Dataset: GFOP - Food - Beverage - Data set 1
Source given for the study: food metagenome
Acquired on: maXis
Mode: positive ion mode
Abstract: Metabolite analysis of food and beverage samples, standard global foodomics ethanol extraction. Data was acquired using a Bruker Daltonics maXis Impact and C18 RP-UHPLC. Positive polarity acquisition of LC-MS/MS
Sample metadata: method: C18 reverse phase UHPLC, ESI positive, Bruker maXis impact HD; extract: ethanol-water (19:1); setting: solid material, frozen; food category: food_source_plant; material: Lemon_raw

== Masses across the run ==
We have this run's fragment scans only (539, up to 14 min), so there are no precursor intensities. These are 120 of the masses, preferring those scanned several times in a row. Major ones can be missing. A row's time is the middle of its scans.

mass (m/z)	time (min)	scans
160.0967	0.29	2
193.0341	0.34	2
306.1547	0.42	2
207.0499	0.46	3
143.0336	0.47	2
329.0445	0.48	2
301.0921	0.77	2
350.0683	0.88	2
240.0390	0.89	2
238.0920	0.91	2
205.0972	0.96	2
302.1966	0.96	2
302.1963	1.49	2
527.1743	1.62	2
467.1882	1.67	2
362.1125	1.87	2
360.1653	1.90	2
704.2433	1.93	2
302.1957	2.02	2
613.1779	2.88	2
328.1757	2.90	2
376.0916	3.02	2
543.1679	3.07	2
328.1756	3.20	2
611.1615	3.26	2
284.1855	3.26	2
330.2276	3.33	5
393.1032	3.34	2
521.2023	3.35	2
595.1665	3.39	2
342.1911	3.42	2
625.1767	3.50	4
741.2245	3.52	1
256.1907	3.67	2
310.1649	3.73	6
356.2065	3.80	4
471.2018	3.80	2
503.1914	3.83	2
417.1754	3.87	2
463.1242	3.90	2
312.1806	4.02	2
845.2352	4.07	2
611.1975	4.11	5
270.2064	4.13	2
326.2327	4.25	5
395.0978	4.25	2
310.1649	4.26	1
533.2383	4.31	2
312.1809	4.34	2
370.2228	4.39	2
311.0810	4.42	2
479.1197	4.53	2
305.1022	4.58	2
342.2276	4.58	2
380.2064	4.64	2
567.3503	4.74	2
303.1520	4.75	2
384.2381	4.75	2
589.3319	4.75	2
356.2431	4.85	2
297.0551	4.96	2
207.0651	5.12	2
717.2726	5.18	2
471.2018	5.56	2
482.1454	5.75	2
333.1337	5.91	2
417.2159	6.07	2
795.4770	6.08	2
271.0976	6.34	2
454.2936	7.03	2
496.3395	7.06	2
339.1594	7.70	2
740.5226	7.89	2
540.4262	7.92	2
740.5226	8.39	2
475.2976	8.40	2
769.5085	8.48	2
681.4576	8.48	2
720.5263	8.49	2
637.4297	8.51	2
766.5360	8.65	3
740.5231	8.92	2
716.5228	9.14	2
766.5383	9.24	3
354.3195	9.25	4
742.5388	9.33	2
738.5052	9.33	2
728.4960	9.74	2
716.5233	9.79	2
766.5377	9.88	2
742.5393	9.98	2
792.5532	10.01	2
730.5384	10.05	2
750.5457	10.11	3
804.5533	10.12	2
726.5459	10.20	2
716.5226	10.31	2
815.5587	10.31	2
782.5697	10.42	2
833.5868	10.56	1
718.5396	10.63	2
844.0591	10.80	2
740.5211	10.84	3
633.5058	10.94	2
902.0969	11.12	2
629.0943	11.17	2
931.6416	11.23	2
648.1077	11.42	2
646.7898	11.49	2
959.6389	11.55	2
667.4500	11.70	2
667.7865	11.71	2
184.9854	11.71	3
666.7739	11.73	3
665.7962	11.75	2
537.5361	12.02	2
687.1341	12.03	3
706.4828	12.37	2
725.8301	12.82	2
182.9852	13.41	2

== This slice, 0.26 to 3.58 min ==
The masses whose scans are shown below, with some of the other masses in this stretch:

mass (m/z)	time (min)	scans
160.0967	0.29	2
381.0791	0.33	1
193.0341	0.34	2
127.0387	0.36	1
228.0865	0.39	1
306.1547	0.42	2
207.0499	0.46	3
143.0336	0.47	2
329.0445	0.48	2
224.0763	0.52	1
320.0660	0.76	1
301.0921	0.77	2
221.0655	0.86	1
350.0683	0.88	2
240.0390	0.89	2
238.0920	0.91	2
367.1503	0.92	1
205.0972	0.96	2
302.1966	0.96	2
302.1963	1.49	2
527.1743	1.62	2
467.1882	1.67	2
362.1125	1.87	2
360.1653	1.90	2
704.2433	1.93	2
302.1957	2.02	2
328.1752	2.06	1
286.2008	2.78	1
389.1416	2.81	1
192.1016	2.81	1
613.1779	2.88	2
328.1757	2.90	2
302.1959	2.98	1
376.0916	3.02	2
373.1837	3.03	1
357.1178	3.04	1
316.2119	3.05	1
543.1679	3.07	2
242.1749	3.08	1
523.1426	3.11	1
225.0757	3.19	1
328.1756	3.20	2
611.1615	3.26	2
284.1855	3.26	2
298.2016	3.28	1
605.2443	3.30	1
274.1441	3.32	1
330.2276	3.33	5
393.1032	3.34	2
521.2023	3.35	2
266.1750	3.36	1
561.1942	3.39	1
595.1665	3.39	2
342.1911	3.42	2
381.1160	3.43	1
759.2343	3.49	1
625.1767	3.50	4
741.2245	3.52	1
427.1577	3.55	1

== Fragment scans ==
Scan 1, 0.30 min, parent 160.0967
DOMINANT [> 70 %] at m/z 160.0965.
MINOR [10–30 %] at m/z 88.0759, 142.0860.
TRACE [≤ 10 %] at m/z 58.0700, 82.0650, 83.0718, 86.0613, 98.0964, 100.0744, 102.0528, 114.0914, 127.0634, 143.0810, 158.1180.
The ion is C7H14NO3+. (p = 0.99).
Fragment ions:
- 160.0965: C7H14NO3+ (precursor)
- 142.0860: C7H12NO2+ loss of H2O
- 114.0914: C6H12NO+ loss of CH2O2
- 98.0964: C6H12N+ loss of CH2O3
- 88.0759: C4H10NO+ loss of C3H4O2
- 82.0650: C5H8N+ loss of C2H6O3
Structure candidates, most likely first:
- 4-hydroxy-1,1-dimethyl-3-pyrrolidin-1-iumcarboxylic acid, C[N+]1(C)CC(O)C(C(=O)O)C1 as [M]+: 0.06
- 3-hydroxy-1,1-dimethylpyrrolidin-1-ium-2-carboxylate, C[N+]1(C)CCC(O)C1C(=O)[O-] as [M+H]+: 0.04
- other: 0.90

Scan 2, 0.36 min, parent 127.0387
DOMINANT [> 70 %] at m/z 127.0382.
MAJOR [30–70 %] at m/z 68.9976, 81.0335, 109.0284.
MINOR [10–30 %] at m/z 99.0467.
The ion is C6H7O3+. (p = 1.00).
Fragment ions:
- 127.0382: C6H7O3+ (precursor)
- 109.0284: C6H5O2+ loss of H2O
- 81.0335: C5H5O+ loss of CH2O2
- 68.9976: C3HO2+ loss of C3H6O

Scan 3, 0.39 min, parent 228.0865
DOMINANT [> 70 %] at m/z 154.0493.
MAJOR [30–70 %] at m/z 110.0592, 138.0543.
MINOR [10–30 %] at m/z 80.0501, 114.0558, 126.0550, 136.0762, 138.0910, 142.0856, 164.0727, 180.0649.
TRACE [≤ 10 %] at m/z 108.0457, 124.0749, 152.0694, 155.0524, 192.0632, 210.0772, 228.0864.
The ion is C10H14NO5+. (p = 0.99).
Fragment ions:
- 228.0864: C10H14NO5+ (precursor)
- 180.0649: C9H10NO3+ loss of CH4O2
- 154.0493: C7H8NO3+ loss of C3H6O2
- 142.0856: C7H12NO2+ loss of C3H2O3
- 138.0910: C8H12NO+ loss of C2H2O4
- 138.0543: C7H8NO2+ loss of C3H6O3
- 136.0762: C8H10NO+ loss of C2H4O4
- 126.0550: C6H8NO2+ loss of C4H6O3
- 124.0749: C7H10NO+ loss of C3H4O4
- 114.0558: C5H8NO2+ loss of C5H6O3
- 110.0592: C6H8NO+ loss of C4H6O4
- 80.0501: C5H6N+ loss of C5H8O5

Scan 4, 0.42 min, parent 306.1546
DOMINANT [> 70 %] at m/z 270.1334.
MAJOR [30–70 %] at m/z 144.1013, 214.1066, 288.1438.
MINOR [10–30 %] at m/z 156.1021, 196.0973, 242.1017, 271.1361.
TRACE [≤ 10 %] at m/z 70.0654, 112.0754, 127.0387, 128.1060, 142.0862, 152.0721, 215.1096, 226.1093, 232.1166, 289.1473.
Ion C13H24NO7+, likely [M+H]+ of C13H23NO7; structure open. (p = 0.97). Class: Carboxylic acids and derivatives.
Fragment ions:
- 288.1438: C13H22NO6+ loss of H2O
- 270.1334: C13H20NO5+ loss of 2 H2O
- 242.1017: C11H16NO5+
- 214.1066: C10H16NO4+ loss of C3H8O3
- 196.0973: C10H14NO3+
- 156.1021: C8H14NO2+ loss of C5H10O5
- 144.1013: C7H14NO2+ loss of C6H10O5
- 142.0862: C7H12NO2+ loss of C6H12O5
- 128.1060: C7H14NO+ loss of C6H10O6
- 127.0387: C6H7O3+ loss of C7H17NO4
- 112.0754: C6H10NO+ loss of C7H14O6
- 70.0654: C4H8N+
Structure candidates for C13H23NO7 [M+H]+, most likely first:
- CCOC(=O)C1CCCN1CC(=O)C(O)C(O)C(O)CO (in silico): 0.15
- CCOC(=O)C1CCCN1CC1(O)OC(CO)C(O)C1O (in silico): 0.03
- CCOC(=O)C1CCCN1CC1(O)OCC(O)C(O)C1O (in silico): 0.03
- other: 0.79

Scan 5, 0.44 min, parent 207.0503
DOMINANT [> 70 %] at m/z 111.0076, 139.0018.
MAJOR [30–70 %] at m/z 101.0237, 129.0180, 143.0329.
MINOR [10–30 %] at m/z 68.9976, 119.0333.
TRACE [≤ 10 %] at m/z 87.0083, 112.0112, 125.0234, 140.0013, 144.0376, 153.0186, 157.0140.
Ion C7H11O7+, likely [M+H]+ of C7H10O7; structure open. (p = 1.00).
Fragment ions:
- 143.0329: C6H7O4+ loss of CH2O2 + H2O
- 129.0180: C5H5O4+ loss of C2H6O3
- 125.0234: C6H5O3+
- 119.0333: C4H7O4+ loss of C3H4O3
- 111.0076: C5H3O3+
- 101.0237: C4H5O3+ loss of C3H6O4
- 87.0083: C3H3O3+ loss of C4H8O4
- 68.9976: C3HO2+ loss of C4H10O5
Structure candidates for C7H10O7 [M+H]+, most likely first:
- 2-hydroxy-2-(2-methoxy-2-oxoethyl)butanedioic acid, COC(=O)CC(O)(CC(=O)O)C(=O)O: 0.37
- 3-Hydroxy-3-(methoxycarbonyl)pentanedioic acid, COC(=O)C(O)(CC(=O)O)CC(=O)O: 0.06
- other: 0.57

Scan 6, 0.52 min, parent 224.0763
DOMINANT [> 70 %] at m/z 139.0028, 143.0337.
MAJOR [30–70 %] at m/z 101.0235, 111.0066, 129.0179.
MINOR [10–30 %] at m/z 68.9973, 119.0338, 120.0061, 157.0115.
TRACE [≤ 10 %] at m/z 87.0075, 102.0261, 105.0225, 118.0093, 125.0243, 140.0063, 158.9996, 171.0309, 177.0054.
Appears at about the same time as scan 5, and the two masses fit one molecule, C7H10O7, as [M+H]+ there and [M+NH4]+ here. So this ion is probably C7H14NO7+.
Fragment ions:
- 143.0337: C6H7O4+
- 129.0179: C5H5O4+
- 119.0338: C4H7O4+ loss of C3H7NO3
- 111.0066: C5H3O3+
- 101.0235: C4H5O3+ loss of C3H9NO4
- 87.0075: C3H3O3+ loss of C4H11NO4
- 68.9973: C3HO2+
Structure candidates for C7H10O7 [M+NH4]+, most likely first:
- 3-Hydroxy-3-(methoxycarbonyl)pentanedioic acid, COC(=O)C(O)(CC(=O)O)CC(=O)O: 0.11
- 2-hydroxy-2-(2-methoxy-2-oxoethyl)butanedioic acid, COC(=O)CC(O)(CC(=O)O)C(=O)O: 0.08
- other: 0.81

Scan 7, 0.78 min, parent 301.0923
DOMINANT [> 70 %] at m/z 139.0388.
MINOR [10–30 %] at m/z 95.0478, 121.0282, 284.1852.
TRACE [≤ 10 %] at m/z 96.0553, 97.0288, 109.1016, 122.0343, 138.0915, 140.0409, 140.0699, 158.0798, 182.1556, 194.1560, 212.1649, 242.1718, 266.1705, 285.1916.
Ion C13H17O8+, likely [M+H]+ of C13H16O8; structure open. (p = 0.97).
Fragment ions:
- 139.0388: C7H7O3+ loss of C6H10O5
- 121.0282: C7H5O2+ loss of C6H12O6

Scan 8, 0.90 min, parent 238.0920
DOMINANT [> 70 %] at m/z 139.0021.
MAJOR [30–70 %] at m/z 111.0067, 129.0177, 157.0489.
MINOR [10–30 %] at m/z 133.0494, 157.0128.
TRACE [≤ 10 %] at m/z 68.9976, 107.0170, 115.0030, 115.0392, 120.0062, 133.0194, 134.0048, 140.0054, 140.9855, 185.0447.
Ion C8H16NO7+, likely [M+NH4]+ of C8H12O7; structure open. (p = 0.99). Class: Carboxylic acids and derivatives.
Fragment ions:
- 185.0447: C8H9O5+ loss of 2 H2O + NH3
- 157.0489: C7H9O4+
- 157.0128: C6H5O5+
- 133.0494: C5H9O4+ loss of C3H7NO3
- 129.0177: C5H5O4+
- 115.0392: C5H7O3+ loss of C3H9NO4
- 111.0067: C5H3O3+
Structure candidates for C8H12O7 [M+NH4]+, most likely first:
- 2-(2-ethoxy-2-oxoethyl)-2-hydroxybutanedioic acid, CCOC(=O)CC(O)(CC(=O)O)C(=O)O: 0.24
- 3-ethoxycarbonyl-3-hydroxypentanedioic acid, CCOC(=O)C(O)(CC(=O)O)CC(=O)O: 0.06
- other: 0.70

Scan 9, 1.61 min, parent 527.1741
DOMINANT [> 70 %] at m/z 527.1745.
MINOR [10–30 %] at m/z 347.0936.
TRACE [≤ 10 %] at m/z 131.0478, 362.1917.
Ion C22H32NaO13+, likely [M+Na]+ of C22H32O13; structure open. A better scan would help confirm this. (p = 0.80).
Fragment ions:
- 527.1745: C22H32NaO13+ (precursor)
- 347.0936: C12H20NaO10+ loss of C10H12O3

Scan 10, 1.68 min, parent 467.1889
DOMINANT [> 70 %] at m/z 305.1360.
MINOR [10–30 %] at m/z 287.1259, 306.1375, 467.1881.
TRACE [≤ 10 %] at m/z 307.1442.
Ion C21H32NaO10+, likely [M+Na]+ of C21H32O10; structure open. (p = 0.98).
Fragment ions:
- 467.1881: C21H32NaO10+ (precursor)
- 305.1360: C15H22NaO5+ loss of C6H10O5
- 287.1259: C15H20NaO4+ loss of C6H12O6

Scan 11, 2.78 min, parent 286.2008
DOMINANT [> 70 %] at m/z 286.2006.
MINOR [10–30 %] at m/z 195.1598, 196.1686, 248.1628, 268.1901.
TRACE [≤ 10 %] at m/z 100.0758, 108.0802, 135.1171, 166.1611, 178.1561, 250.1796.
The ion is C15H28NO4+. (p = 0.98).
Fragment ions:
- 286.2006: C15H28NO4+ (precursor)
- 268.1901: C15H26NO3+ loss of H2O
- 250.1796: C15H24NO2+ loss of 2 H2O
- 196.1686: C12H22NO+ loss of C3H6O3
- 135.1171: C10H15+ loss of C5H13NO4
- 108.0802: C7H10N+ loss of C8H18O4
- 100.0758: C5H10NO+ loss of C10H18O3

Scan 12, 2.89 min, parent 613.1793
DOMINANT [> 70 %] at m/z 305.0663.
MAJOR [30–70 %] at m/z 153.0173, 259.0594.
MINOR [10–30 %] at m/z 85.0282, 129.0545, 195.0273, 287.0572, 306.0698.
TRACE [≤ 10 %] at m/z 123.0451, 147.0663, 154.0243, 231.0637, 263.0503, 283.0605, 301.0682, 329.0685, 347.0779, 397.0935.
Ion C27H33O16+, likely [M+H]+ of C27H32O16; structure open. A better scan would help confirm this. (p = 0.81).
Fragment ions:
- 305.0663: C15H13O7+
- 283.0605: C16H11O5+
- 259.0594: C14H11O5+
- 153.0173: C7H5O4+
- 129.0545: C6H9O3+
- 85.0282: C4H5O2+
Structure candidates for C27H32O16 [M+H]+, most likely first:
- O=C(CC(=O)c1c(O)c(C2OC(CO)C(O)C(O)C2O)c(O)c(C2OC(CO)C(O)C(O)C2O)c1O)c1ccc(O)cc1: 0.39
- O=C1CC(O)(c2ccc(O)cc2)Oc2c1c(O)c(C1OC(CO)C(O)C(O)C1O)c(O)c2C1OC(CO)C(O)C(O)C1O: 0.09
- other: 0.52

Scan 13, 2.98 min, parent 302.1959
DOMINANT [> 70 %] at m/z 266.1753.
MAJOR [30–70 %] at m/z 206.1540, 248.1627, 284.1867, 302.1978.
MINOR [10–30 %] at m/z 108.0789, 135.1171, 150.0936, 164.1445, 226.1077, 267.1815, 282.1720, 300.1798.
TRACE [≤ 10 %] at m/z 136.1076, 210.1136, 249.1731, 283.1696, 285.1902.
Tentative composition C15H28NO5+.

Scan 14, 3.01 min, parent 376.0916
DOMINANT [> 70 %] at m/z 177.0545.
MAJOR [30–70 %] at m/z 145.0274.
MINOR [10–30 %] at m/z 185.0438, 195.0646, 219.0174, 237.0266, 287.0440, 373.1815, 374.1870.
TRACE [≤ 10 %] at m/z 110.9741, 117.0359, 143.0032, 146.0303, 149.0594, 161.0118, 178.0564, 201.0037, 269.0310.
No formula scored well. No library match.

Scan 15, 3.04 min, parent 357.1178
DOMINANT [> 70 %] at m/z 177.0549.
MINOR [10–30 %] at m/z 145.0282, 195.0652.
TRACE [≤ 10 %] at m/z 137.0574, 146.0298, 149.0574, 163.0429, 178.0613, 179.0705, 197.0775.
Ion C16H21O9+, likely [M+H]+ of C16H20O9; structure open. (p = 0.97). Class: Cinnamic acids and derivatives.
Fragment ions:
- 195.0652: C10H11O4+ loss of C6H10O5
- 179.0705: C10H11O3+ loss of C6H10O6
- 177.0549: C10H9O3+ loss of C6H12O6
- 145.0282: C9H5O2+
Structure candidates for C16H20O9 [M+H]+, most likely first:
- Feruloyl Hexoside, COc1cc(C=CC(=O)OC2OC(CO)C(O)C(O)C2O)ccc1O: 0.20
- HY-N2723, COc1cc(C=CC(=O)OCC2OC(O)C(O)C(O)C2O)ccc1O: 0.08
- other: 0.72

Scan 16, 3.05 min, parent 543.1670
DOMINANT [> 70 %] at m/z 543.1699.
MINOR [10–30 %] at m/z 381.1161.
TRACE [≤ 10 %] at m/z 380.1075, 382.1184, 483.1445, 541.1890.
Tentative composition C22H32NaO14+. A better scan would help confirm this. (p = 0.75).
Fragment ions:
- 543.1699: C22H32NaO14+ (precursor)
- 381.1161: C16H22NaO9+ loss of C6H10O5

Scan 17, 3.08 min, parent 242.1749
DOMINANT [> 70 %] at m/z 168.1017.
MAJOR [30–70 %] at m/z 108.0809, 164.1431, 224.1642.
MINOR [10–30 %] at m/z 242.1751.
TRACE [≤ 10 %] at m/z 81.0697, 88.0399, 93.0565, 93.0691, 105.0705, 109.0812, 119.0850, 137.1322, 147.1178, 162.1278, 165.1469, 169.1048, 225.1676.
Ion C13H24NO3+, likely [M+H]+ of C13H23NO3; structure open. (p = 0.98). Class: Carboxylic acids and derivatives.
Fragment ions:
- 242.1751: C13H24NO3+ (precursor)
- 224.1642: C13H22NO2+ loss of H2O
- 168.1017: C9H14NO2+ loss of C4H10O
- 164.1431: C11H18N+ loss of C2H6O3
- 108.0809: C7H10N+ loss of C6H14O3

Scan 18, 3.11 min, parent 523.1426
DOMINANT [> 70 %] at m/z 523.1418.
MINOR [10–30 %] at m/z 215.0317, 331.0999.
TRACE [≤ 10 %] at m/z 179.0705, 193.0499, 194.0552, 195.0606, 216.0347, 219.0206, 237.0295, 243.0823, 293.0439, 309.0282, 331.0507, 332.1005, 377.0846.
Putatively 6-methoxy-7-[3,4,5-trihydroxy-6-[(3,4,5-trihydroxy-6-methyloxan-2-yl)oxymethyl]oxan-2-yl]oxychromen-2-one (C22H28O13, [M+Na]+): COc1cc2ccc(=O)oc2cc1OC1OC(COC2OC(C)C(O)C(O)C2O)C(O)C(O)C1O Stereochemistry is not determined. (Phenylpropanoids and polyketides > Coumarins and derivatives).
Fragment ions:
- 523.1418: C22H28NaO13+ (precursor)
- 377.0846: C16H18NaO9+ loss of C6H10O4
- 331.0999: C12H20NaO9+ loss of C10H8O4
- 215.0317: C10H8NaO4+

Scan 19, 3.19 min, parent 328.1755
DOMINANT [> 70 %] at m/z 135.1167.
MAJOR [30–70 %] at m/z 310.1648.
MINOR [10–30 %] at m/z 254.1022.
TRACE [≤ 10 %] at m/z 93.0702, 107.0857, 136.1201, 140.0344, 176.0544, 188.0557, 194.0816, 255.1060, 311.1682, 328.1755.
Ion C16H26NO6+, likely [M+H]+ of C16H25NO6; structure open. (p = 0.88).
Fragment ions:
- 328.1755: C16H26NO6+ (precursor)
- 310.1648: C16H24NO5+ loss of H2O
- 254.1022: C12H16NO5+ loss of C4H10O
- 188.0557: C7H10NO5+ loss of C9H16O
- 135.1167: C10H15+ loss of C6H11NO6
- 107.0857: C8H11+

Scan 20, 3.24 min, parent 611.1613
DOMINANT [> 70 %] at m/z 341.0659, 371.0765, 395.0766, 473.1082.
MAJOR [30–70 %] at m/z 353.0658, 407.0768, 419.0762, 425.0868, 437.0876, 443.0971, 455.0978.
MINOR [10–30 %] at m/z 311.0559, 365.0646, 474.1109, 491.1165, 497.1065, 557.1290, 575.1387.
The ion is C27H31O16+. (p = 1.00).
Fragment ions:
- 575.1387: C27H27O14+ loss of 2 H2O
- 557.1290: C27H25O13+ loss of 3 H2O
- 497.1065: C25H21O11+
- 491.1165: C23H23O12+ loss of C4H8O4
- 473.1082: C23H21O11+ loss of C4H10O5
- 443.0971: C22H19O10+ loss of C5H12O6
- 371.0765: C19H15O8+
- 353.0658: C19H13O7+
- 341.0659: C18H13O7+
- 311.0559: C17H11O6+

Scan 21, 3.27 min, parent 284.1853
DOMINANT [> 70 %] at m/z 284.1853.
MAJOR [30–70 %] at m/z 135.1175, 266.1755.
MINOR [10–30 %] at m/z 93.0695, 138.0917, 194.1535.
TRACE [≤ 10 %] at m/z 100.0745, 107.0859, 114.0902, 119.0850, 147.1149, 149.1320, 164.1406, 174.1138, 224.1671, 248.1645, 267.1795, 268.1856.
The ion is C15H26NO4+. (p = 0.97).
Fragment ions:
- 284.1853: C15H26NO4+ (precursor)
- 266.1755: C15H24NO3+ loss of H2O
- 248.1645: C15H22NO2+ loss of 2 H2O
- 194.1535: C12H20NO+ loss of C3H6O3
- 149.1320: C11H17+ loss of C4H9NO4
- 138.0917: C8H12NO+ loss of C7H14O3
- 135.1175: C10H15+ loss of C5H11NO4
- 119.0850: C9H11+ loss of C6H15NO4
- 107.0859: C8H11+ loss of C7H15NO4
- 93.0695: C7H9+ loss of C8H17NO4

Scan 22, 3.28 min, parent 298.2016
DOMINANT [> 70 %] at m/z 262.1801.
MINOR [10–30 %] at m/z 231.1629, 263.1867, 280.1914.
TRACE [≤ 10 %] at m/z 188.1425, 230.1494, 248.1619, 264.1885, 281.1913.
Ion C16H28NO4+, likely [M+H]+ of C16H27NO4; structure open. (p = 0.82).
Fragment ions:
- 280.1914: C16H26NO3+ loss of H2O
- 263.1867: C16H25NO2+•
- 262.1801: C16H24NO2+ loss of 2 H2O
Structure candidates for C16H27NO4 [M+H]+, most likely first:
- penicillenol A2, CCCCCCC(C)C(O)=C1C(=O)C(C(C)O)N(C)C1=O: 0.16
- other: 0.84

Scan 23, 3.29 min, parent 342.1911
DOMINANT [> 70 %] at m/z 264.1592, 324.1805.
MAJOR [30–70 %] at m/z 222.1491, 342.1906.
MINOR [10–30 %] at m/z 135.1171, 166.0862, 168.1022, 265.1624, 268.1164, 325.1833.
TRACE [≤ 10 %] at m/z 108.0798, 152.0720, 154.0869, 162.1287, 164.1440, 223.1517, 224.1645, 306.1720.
Ion C17H28NO6+, likely [M+H]+ of C17H27NO6; structure open. (p = 0.96).
Fragment ions:
- 342.1906: C17H28NO6+ (precursor)
- 324.1805: C17H26NO5+ loss of H2O
- 264.1592: C15H22NO3+ loss of C2H6O3
- 224.1645: C13H22NO2+ loss of C4H6O4
- 222.1491: C13H20NO2+ loss of C4H8O4
- 168.1022: C9H14NO2+ loss of C8H14O4
- 166.0862: C9H12NO2+ loss of C8H16O4
- 164.1440: C11H18N+ loss of C6H10O6
- 154.0869: C8H12NO2+ loss of C9H16O4
- 135.1171: C10H15+
- 108.0798: C7H10N+

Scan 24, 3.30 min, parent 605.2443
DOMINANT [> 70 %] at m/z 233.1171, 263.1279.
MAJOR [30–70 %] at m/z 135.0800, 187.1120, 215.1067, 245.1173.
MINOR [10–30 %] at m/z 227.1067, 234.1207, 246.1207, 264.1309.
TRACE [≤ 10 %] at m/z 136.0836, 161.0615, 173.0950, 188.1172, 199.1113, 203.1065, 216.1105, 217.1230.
The ion is C27H41O15+. (p = 1.00).
Fragment ions:
- 263.1279: C15H19O4+
- 245.1173: C15H17O3+
- 233.1171: C14H17O3+
- 227.1067: C15H15O2+
- 217.1230: C14H17O2+
- 215.1067: C14H15O2+
- 203.1065: C13H15O2+
- 199.1113: C14H15O+
- 187.1120: C13H15O+
- 173.0950: C12H13O+
- 135.0800: C9H11O+

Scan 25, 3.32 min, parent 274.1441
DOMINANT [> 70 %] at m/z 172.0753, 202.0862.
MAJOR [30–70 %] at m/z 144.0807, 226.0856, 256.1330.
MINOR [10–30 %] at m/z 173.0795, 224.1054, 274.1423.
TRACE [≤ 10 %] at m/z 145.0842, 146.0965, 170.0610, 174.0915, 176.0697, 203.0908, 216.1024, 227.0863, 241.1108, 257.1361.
Ion C16H20NO3+, likely [M+H]+ of C16H19NO3; structure open. (p = 0.93). Class: Quinolines and derivatives.
Fragment ions:
- 274.1423: C16H20NO3+ (precursor)
- 256.1330: C16H18NO2+ loss of H2O
- 226.0856: C14H12NO2+
- 216.1024: C13H14NO2+ loss of C3H6O
- 202.0862: C12H12NO2+ loss of C4H8O
- 176.0697: C10H10NO2+ loss of C6H10O
- 174.0915: C11H12NO+ loss of C5H8O2
- 172.0753: C11H10NO+ loss of C5H10O2
- 146.0965: C10H12N+ loss of C6H8O3
- 144.0807: C10H10N+ loss of C6H10O3
Structure candidates, most likely first:
- COc1c(CC2OC2(C)C)c(=O)n(C)c2ccccc12 as [M+H]+: 0.14
- Edulinine, COc1c(CC(O)C(C)(C)O)c(=O)n(C)c2ccccc12 as [M+H-H2O]+: 0.11
- Orijanone, COc1c(CC(=O)C(C)C)c(=O)n(C)c2ccccc12 as [M+H]+: 0.11
- COc1c2c(nc3c(C)cccc13)OC(C(C)(C)O)C2 as [M+H]+ (in silico): 0.06
- other: 0.58

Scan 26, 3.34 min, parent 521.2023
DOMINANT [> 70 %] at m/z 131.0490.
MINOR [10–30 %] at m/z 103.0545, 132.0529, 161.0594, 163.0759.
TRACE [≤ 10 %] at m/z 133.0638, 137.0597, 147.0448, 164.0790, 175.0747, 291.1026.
The ion is C26H33O11+. (p = 1.00).
Fragment ions:
- 163.0759: C10H11O2+
- 161.0594: C10H9O2+
- 137.0597: C8H9O2+
- 133.0638: C9H9O+
- 131.0490: C9H7O+
- 103.0545: C8H7+

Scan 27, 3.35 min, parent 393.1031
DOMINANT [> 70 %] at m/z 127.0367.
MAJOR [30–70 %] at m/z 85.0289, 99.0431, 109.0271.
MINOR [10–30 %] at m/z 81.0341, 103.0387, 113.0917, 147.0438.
By mass alone: 103.0387 C4H7O3+, 85.0289 C4H5O2+, 81.0341 C5H5O+. No formula scored well. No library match.

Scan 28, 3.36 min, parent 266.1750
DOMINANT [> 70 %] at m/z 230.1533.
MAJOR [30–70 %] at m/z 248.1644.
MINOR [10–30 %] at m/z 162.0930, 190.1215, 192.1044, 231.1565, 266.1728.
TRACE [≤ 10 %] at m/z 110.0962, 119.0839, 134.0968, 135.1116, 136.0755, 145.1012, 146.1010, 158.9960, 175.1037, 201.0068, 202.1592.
The ion is C15H24NO3+. (p = 1.00).
Fragment ions:
- 266.1728: C15H24NO3+ (precursor)
- 248.1644: C15H22NO2+ loss of H2O
- 230.1533: C15H20NO+ loss of 2 H2O
- 202.1592: C14H20N+ loss of CH2O2 + H2O
- 190.1215: C12H16NO+ loss of C3H8O2
- 145.1012: C11H13+ loss of C4H11NO3
- 136.0755: C8H10NO+ loss of C7H14O2
- 134.0968: C9H12N+ loss of C6H12O3
- 110.0962: C7H12N+ loss of C8H12O3

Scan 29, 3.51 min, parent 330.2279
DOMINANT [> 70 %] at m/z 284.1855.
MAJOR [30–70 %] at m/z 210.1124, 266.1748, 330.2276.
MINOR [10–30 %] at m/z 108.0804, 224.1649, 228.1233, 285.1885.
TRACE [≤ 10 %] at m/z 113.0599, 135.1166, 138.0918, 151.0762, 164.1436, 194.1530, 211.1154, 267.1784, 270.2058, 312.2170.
Tentative composition C17H32NO5+. (p = 0.54).
Fragment ions:
- 330.2276: C17H32NO5+ (precursor)
- 284.1855: C15H26NO4+ loss of C2H6O
- 270.2058: C15H28NO3+ loss of C2H4O2
- 266.1748: C15H24NO3+
- 228.1233: C11H18NO4+ loss of C6H14O
- 224.1649: C13H22NO2+ loss of C4H10O3
- 194.1530: C12H20NO+ loss of C5H12O4
- 164.1436: C11H18N+ loss of C6H14O5
- 138.0918: C8H12NO+ loss of C9H20O4
- 135.1166: C10H15+ loss of C7H17NO5
- 113.0599: C6H9O2+
- 108.0804: C7H10N+

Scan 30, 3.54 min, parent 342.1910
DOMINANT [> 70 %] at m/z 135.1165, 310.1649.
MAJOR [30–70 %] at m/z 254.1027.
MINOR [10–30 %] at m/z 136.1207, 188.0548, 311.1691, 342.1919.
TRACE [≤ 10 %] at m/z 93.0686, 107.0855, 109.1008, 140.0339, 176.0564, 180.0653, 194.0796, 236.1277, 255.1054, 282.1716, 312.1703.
Tentative composition C17H28NO6+. (p = 0.78).
Fragment ions:
- 342.1919: C17H28NO6+ (precursor)
- 310.1649: C16H24NO5+ loss of CH4O
- 254.1027: C12H16NO5+ loss of C5H12O
- 188.0548: C7H10NO5+ loss of C10H18O
- 135.1165: C10H15+
- 107.0855: C8H11+

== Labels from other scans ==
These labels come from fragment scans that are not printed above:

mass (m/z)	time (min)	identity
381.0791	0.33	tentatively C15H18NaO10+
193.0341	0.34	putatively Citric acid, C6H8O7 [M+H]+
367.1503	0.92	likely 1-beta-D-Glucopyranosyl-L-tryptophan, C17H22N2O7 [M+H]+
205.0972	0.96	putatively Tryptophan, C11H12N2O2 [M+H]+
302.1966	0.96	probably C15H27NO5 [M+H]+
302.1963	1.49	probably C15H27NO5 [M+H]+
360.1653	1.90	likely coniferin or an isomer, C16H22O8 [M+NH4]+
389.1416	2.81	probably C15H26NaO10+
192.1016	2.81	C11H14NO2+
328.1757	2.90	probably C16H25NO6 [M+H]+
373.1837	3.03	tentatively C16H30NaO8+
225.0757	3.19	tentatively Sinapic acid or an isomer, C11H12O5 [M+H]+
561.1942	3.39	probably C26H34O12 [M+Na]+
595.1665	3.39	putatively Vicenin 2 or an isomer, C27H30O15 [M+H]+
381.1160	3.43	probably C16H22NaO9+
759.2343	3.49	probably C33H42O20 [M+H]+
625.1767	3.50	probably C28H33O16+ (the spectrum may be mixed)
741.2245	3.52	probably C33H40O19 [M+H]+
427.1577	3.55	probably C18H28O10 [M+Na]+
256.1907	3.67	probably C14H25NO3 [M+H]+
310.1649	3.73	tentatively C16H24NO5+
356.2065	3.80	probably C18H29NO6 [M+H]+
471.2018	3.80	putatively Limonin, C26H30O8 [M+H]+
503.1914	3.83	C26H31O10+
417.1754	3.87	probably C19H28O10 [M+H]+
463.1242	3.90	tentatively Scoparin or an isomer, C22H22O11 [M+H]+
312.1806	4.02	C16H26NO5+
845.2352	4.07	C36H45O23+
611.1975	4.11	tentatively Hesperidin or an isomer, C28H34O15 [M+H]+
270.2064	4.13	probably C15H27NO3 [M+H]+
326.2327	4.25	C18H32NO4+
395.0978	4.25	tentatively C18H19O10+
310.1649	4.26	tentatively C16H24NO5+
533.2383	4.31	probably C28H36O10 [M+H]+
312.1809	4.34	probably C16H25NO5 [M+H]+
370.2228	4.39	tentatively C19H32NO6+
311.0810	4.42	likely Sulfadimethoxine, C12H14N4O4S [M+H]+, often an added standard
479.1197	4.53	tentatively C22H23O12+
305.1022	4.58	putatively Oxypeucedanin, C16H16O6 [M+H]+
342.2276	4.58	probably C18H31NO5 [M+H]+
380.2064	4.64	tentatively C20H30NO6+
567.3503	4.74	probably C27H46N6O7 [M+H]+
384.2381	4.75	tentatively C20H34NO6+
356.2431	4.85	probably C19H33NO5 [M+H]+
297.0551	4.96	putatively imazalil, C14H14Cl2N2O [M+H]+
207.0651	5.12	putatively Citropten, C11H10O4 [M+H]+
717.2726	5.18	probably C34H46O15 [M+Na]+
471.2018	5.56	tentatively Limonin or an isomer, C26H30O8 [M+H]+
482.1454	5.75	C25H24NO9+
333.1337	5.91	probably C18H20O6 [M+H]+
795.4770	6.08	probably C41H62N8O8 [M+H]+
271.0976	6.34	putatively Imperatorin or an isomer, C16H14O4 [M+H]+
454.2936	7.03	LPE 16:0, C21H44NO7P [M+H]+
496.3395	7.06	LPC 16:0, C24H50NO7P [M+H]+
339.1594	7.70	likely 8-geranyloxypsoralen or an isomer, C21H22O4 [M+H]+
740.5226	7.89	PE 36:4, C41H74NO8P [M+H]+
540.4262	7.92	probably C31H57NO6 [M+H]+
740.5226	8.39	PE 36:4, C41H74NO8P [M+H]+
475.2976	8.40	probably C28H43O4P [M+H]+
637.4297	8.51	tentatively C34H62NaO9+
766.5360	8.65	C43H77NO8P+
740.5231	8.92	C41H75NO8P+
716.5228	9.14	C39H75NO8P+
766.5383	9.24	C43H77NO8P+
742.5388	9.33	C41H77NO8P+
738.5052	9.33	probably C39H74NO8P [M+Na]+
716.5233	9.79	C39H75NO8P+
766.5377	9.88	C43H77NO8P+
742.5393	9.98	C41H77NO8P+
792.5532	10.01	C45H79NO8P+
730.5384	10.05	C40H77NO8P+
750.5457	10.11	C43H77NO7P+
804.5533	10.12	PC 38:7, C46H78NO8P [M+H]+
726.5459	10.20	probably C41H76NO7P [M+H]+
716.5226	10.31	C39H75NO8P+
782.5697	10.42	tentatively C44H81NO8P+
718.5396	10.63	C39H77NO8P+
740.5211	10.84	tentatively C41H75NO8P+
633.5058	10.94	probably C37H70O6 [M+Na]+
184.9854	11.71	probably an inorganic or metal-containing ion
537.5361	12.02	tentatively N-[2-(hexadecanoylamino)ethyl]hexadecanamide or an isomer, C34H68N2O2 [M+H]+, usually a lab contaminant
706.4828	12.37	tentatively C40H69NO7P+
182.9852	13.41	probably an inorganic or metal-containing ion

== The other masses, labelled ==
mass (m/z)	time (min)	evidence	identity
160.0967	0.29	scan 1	C7H14NO3+
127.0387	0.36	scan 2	C6H7O3+
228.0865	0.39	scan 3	C10H14NO5+
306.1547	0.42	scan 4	probably C13H23NO7 [M+H]+
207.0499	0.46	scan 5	probably C7H10O7 [M+H]+
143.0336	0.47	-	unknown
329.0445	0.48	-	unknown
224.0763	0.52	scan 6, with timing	probably [M+NH4]+ of the molecule that gives 207.0499 (C7H10O7)
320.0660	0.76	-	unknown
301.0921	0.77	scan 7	probably C13H16O8 [M+H]+
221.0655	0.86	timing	probably [M+H]+ of the molecule that gives 238.0920 (C8H12O7)
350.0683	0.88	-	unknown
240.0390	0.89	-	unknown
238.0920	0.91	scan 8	probably C8H12O7 [M+NH4]+
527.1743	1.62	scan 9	probably C22H32O13 [M+Na]+
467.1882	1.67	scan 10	probably C21H32O10 [M+Na]+
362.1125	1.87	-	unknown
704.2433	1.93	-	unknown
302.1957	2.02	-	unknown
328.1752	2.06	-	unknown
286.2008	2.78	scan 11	C15H28NO4+
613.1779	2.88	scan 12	probably C27H32O16 [M+H]+
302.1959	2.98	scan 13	tentatively C15H28NO5+
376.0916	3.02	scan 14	unknown
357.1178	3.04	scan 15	probably C16H20O9 [M+H]+
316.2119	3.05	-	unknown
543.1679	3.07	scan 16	tentatively C22H32NaO14+
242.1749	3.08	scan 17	probably C13H23NO3 [M+H]+
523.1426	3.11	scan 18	putatively 6-methoxy-7-[3,4,5-trihydroxy-6-[(3,4,5-trihydroxy-6-methyloxan-2-yl)oxymethyl]oxan-2-yl]oxychromen-2-one or an isomer, C22H28O13 [M+Na]+
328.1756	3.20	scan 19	probably C16H25NO6 [M+H]+
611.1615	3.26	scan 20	C27H31O16+
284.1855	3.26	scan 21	C15H26NO4+
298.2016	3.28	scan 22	probably C16H27NO4 [M+H]+
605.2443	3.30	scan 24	C27H41O15+
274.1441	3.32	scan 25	probably C16H19NO3 [M+H]+
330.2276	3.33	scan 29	tentatively C17H32NO5+
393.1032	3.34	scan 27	unknown
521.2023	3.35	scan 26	C26H33O11+
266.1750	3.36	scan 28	C15H24NO3+
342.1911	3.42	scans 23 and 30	probably C17H27NO6 [M+H]+
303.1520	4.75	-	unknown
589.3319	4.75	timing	probably [M+Na]+ of the molecule that gives 567.3503 (C27H46N6O7)
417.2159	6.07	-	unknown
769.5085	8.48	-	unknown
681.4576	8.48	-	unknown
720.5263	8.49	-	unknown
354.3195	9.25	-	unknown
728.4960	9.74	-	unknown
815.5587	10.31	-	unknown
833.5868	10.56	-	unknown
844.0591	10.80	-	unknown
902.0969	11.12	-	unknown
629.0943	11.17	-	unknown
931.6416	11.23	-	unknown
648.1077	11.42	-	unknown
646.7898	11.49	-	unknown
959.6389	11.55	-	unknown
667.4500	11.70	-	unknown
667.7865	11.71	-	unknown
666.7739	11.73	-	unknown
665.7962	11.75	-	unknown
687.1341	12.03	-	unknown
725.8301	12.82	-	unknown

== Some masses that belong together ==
- At 0.46 min, 2 masses probably come from one molecule, C7H10O7: 207.0499 [M+H]+ and 224.0763 [M+NH4]+.
- At 0.91 min, 2 masses probably come from one molecule, C8H12O7: 238.0920 [M+NH4]+ and 221.0655 [M+H]+.
- At 4.74 min, 2 masses probably come from one molecule, C27H46N6O7: 567.3503 [M+H]+ and 589.3319 [M+Na]+.